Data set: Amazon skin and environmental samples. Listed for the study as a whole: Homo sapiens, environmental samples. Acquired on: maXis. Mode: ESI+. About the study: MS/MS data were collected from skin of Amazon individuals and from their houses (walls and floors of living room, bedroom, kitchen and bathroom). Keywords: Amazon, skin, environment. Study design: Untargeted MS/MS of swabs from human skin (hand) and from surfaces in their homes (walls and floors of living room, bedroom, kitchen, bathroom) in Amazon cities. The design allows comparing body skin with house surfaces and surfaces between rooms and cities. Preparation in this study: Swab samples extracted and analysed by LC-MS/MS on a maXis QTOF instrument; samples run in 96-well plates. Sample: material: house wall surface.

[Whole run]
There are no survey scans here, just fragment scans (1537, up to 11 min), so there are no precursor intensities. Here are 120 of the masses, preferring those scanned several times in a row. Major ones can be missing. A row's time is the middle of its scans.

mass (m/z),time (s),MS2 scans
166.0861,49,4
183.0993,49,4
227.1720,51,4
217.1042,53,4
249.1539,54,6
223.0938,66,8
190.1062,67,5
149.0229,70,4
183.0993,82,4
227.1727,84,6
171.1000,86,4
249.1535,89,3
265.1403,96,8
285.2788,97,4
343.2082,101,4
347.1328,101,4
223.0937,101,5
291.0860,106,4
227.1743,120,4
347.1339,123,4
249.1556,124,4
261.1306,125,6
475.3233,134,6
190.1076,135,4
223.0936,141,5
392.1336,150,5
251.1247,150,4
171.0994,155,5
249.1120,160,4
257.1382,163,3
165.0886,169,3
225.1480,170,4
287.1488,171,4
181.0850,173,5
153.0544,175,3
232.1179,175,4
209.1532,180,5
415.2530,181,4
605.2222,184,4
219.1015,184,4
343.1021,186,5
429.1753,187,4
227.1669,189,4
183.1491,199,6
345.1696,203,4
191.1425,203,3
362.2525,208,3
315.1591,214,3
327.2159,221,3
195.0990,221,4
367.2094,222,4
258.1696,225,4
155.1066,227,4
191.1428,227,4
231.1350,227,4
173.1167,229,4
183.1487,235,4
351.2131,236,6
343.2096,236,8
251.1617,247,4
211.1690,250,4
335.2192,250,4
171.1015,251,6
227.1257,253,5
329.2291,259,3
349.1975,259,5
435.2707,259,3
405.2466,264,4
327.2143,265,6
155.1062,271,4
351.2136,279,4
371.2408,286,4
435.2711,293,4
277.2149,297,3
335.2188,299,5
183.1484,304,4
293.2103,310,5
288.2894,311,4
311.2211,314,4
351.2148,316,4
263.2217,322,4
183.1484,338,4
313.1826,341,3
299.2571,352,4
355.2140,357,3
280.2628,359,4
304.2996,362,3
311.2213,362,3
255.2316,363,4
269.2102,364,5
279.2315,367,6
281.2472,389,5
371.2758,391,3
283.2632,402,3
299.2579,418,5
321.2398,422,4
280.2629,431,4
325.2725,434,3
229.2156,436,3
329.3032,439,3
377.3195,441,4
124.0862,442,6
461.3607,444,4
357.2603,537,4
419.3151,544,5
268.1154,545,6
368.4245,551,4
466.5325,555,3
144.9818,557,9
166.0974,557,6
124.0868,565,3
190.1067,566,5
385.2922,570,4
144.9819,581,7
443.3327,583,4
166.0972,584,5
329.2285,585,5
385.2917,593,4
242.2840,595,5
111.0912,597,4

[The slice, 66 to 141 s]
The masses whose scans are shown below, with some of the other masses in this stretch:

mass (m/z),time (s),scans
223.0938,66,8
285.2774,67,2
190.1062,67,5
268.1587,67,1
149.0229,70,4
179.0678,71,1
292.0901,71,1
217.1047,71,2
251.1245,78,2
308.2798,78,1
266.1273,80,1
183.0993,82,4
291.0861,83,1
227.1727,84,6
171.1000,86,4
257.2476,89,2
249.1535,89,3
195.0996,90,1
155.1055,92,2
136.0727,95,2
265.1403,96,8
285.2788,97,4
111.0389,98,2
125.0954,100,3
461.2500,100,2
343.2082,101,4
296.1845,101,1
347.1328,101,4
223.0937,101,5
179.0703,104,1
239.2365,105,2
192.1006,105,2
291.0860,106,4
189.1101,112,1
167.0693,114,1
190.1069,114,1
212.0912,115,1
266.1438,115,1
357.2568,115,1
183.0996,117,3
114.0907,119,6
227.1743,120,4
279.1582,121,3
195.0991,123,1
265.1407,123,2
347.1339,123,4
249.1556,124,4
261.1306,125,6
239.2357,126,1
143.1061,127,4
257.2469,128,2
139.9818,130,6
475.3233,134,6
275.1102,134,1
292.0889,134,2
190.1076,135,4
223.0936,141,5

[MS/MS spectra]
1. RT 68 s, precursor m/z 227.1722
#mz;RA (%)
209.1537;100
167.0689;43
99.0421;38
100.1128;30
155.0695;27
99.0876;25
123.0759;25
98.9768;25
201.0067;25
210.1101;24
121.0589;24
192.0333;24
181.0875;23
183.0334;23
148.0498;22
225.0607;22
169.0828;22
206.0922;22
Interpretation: By mass alone: 100.1128 C6H14N+.

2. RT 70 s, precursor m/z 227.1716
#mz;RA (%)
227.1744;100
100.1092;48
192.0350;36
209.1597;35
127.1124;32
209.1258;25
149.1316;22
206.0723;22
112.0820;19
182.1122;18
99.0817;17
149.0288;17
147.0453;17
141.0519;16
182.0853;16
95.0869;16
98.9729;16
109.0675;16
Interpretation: Mass differences fit H2O to 209.1597.

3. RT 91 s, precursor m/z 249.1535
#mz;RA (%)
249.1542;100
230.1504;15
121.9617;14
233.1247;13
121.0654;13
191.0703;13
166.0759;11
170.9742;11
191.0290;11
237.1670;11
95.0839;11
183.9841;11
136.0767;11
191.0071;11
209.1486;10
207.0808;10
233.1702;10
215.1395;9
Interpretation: No annotation.

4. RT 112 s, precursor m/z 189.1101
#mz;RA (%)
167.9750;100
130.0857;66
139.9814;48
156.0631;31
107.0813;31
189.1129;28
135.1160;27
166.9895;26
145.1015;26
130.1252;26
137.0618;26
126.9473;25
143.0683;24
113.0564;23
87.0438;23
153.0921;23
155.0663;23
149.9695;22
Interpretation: Mass differences fit C2H6O to 143.0683. By mass alone: 87.0438 C4H7O2+.

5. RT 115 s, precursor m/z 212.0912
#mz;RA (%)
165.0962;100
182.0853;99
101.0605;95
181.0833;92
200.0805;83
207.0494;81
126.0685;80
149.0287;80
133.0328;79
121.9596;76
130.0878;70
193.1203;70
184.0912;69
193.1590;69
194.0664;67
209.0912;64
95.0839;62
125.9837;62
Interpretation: Best ion formula, uncertain: C8H15NNaO4+. Another ion of the same compound would help confirm this. Some main peaks are unassigned, so the spectrum may be mixed.

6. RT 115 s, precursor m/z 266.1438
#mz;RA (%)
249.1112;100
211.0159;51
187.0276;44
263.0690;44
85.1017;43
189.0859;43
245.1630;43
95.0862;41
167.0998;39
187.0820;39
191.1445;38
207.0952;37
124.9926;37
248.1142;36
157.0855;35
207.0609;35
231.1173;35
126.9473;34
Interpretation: By mass alone: 95.0862 C7H11+, 85.1017 C6H13+.

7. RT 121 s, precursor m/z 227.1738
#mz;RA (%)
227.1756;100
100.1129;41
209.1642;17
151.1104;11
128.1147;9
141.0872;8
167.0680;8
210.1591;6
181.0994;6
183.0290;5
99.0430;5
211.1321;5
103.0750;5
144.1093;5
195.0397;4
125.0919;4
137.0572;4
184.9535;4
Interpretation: By mass alone: 100.1129 C6H14N+.

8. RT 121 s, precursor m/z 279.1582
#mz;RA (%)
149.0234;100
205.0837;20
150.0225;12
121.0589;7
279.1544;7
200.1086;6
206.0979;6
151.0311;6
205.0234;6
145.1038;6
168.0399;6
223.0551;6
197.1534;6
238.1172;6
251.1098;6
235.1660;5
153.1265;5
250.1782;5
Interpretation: Best ion formula, uncertain: C16H23O4+. (p = 0.69). Class: Benzene and substituted derivatives.
Assigned peaks: 149.0234: C8H5O3+; 153.1265: C10H17O+; 197.1534: C12H21O2+
Structure candidates for C16H22O4 [M+H]+, most likely first: Dibutyl phthalate, CCCCOC(=O)c1ccccc1C(=O)OCCCC (0.17); Diisobutyl phthalate, CC(C)COC(=O)c1ccccc1C(=O)OCC(C)C (0.05); not listed (0.78)

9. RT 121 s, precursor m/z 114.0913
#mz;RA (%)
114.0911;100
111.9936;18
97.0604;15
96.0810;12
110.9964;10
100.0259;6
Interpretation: Likely formula C6H11NO ([M+H]+, ion C6H12NO+).

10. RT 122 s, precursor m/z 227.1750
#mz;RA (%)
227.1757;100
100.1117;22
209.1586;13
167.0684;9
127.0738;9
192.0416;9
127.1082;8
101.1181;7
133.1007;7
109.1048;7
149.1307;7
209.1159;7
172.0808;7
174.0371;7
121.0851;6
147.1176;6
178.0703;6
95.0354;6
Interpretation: Best ion formula, uncertain: C12H23N2O2+. This spectrum alone may not be enough to confirm it.

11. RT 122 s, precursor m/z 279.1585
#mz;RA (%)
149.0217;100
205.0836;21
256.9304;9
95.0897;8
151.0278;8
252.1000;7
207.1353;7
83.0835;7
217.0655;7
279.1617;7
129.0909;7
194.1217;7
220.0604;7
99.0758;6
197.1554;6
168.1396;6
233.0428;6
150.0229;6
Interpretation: Likely formula C16H22O4 ([M+H]+, ion C16H23O4+). Some main peaks are unassigned, so the spectrum may be mixed.

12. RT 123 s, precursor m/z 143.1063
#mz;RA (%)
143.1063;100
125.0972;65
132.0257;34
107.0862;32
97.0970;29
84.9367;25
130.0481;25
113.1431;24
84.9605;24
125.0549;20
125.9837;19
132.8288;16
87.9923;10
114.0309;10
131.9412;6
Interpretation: Likely formula C8H14O2 ([M+H]+, ion C8H15O2+).

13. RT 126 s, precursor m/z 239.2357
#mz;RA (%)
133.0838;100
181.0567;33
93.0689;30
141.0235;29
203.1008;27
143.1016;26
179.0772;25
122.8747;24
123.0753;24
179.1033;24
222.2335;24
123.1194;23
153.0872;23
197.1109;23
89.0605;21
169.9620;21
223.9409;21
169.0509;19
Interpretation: Best ion formula, uncertain: C16H31O+. A better scan would help confirm this. Some main peaks are unassigned, so the spectrum may be mixed.

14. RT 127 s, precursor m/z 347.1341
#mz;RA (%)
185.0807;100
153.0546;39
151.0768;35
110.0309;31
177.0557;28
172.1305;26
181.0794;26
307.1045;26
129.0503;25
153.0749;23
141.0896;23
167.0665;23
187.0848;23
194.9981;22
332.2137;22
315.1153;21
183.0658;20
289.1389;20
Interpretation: Likely formula C15H22O9 ([M+H]+, ion C15H23O9+). Some main peaks are unassigned, so the spectrum may be mixed.

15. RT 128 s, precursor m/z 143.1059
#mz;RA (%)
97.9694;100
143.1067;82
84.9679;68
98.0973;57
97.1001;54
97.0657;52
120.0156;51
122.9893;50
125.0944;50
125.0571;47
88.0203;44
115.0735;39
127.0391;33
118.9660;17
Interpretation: Composition C8H15O2+; not identified further. A better scan would help confirm this. Some main peaks are unassigned, so the spectrum may be mixed.

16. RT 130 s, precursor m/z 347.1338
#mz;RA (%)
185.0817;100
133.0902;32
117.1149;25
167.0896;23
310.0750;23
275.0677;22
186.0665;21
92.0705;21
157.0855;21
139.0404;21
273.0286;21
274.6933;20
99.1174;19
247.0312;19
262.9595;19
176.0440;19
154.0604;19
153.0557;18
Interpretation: Likely formula C15H22O9 ([M+H]+, ion C15H23O9+). Some main peaks are unassigned, so the spectrum may be mixed.

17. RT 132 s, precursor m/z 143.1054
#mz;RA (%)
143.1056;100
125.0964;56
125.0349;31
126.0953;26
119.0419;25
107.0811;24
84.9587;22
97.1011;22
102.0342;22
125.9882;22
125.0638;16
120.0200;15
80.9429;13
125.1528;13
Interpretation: By mass alone: 125.0964 C8H13O+, 97.1011 C7H13+.

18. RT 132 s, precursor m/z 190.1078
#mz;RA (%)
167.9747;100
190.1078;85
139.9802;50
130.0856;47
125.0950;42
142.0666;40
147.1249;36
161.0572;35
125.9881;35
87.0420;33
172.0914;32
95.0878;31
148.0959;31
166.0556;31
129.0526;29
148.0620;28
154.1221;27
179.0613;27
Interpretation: Best ion formula, uncertain: C8H16NO4+. Some main peaks are unassigned, so the spectrum may be mixed.

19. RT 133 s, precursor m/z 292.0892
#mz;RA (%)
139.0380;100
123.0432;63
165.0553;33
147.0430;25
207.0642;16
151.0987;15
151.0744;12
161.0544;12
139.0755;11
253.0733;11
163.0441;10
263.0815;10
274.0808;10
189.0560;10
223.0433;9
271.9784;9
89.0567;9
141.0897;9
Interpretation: No annotation.

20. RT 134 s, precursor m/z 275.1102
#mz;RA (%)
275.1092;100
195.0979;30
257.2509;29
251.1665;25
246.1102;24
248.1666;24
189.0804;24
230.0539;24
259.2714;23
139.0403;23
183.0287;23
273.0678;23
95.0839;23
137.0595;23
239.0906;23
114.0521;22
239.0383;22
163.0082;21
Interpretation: Not annotated.

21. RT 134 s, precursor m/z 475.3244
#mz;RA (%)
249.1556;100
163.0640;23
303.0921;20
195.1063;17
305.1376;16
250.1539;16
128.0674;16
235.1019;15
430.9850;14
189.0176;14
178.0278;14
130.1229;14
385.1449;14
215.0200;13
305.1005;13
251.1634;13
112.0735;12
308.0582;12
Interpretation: By mass alone: 130.1229 C7H16NO+.

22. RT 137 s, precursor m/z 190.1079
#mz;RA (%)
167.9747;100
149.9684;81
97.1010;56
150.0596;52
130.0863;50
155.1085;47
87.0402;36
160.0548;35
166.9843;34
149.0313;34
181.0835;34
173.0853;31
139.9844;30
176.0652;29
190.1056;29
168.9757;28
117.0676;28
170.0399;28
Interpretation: Best ion formula, uncertain: C8H16NO4+. Some main peaks are unassigned, so the spectrum may be mixed.

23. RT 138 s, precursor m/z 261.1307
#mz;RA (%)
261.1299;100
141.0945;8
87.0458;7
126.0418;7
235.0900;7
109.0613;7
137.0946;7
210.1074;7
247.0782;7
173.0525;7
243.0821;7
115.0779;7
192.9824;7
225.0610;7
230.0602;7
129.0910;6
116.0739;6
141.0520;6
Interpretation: Best ion formula, uncertain: C10H22NaO6+. Another ion of the same compound would help confirm this.

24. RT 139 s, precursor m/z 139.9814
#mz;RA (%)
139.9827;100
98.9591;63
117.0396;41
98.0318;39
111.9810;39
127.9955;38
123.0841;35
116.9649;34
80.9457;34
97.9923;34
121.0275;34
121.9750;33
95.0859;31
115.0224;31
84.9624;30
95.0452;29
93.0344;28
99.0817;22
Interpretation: Unknown.

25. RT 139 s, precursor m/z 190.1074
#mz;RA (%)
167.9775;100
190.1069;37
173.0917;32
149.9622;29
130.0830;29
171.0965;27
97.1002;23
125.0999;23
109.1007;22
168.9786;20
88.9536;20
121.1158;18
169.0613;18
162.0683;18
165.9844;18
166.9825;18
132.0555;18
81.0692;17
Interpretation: Best ion formula, uncertain: C8H16NO4+. A better scan would help confirm this. Some main peaks are unassigned, so the spectrum may be mixed.

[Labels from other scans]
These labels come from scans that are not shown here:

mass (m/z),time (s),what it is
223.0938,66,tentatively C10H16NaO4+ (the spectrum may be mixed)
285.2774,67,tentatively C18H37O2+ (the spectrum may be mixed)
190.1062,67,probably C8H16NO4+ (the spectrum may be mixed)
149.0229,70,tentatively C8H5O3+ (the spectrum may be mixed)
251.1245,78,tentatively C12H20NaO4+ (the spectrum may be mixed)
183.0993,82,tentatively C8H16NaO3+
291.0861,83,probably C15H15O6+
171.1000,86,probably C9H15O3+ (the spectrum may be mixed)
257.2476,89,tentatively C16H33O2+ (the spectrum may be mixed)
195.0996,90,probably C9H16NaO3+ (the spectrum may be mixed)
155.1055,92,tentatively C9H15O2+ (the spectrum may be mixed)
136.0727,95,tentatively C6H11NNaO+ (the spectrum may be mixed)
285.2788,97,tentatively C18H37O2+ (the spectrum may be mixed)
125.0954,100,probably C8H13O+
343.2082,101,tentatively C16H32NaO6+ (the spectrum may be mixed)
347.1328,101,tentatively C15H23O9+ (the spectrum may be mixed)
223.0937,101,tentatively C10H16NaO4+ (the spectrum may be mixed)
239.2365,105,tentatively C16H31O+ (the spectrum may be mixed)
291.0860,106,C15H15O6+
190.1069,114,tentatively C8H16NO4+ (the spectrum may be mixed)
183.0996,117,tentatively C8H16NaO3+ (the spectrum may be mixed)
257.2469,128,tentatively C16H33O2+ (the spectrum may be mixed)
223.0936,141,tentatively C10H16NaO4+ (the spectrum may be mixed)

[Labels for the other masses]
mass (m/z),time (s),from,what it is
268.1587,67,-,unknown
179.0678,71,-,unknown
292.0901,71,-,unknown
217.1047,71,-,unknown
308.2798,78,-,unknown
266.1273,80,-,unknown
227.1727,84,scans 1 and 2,unknown
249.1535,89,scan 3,unknown
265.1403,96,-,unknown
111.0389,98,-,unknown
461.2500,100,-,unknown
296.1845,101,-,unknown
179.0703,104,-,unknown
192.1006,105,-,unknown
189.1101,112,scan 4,unknown
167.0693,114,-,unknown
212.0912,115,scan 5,tentatively C8H15NNaO4+ (the spectrum may be mixed)
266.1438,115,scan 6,unknown
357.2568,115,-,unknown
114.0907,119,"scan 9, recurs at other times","probably C6H11NO [M+H]+ (perhaps background, or a peak's tail)"
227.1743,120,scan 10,tentatively C12H23N2O2+
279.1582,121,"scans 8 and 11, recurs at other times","probably C16H22O4 [M+H]+ (the spectrum may be mixed) (perhaps background, or a peak's tail)"
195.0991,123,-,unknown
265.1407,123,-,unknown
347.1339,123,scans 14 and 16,probably C15H22O9 [M+H]+ (the spectrum may be mixed)
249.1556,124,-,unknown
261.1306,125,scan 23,tentatively C10H22NaO6+
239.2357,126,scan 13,tentatively C16H31O+ (the spectrum may be mixed)
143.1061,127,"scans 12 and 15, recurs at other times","probably C8H14O2 [M+H]+ (perhaps background, or a peak's tail)"
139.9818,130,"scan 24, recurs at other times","unknown (perhaps background, or a peak's tail)"
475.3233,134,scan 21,unknown
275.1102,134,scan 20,unknown
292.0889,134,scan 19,unknown
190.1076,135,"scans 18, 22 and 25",tentatively C8H16NO4+ (the spectrum may be mixed)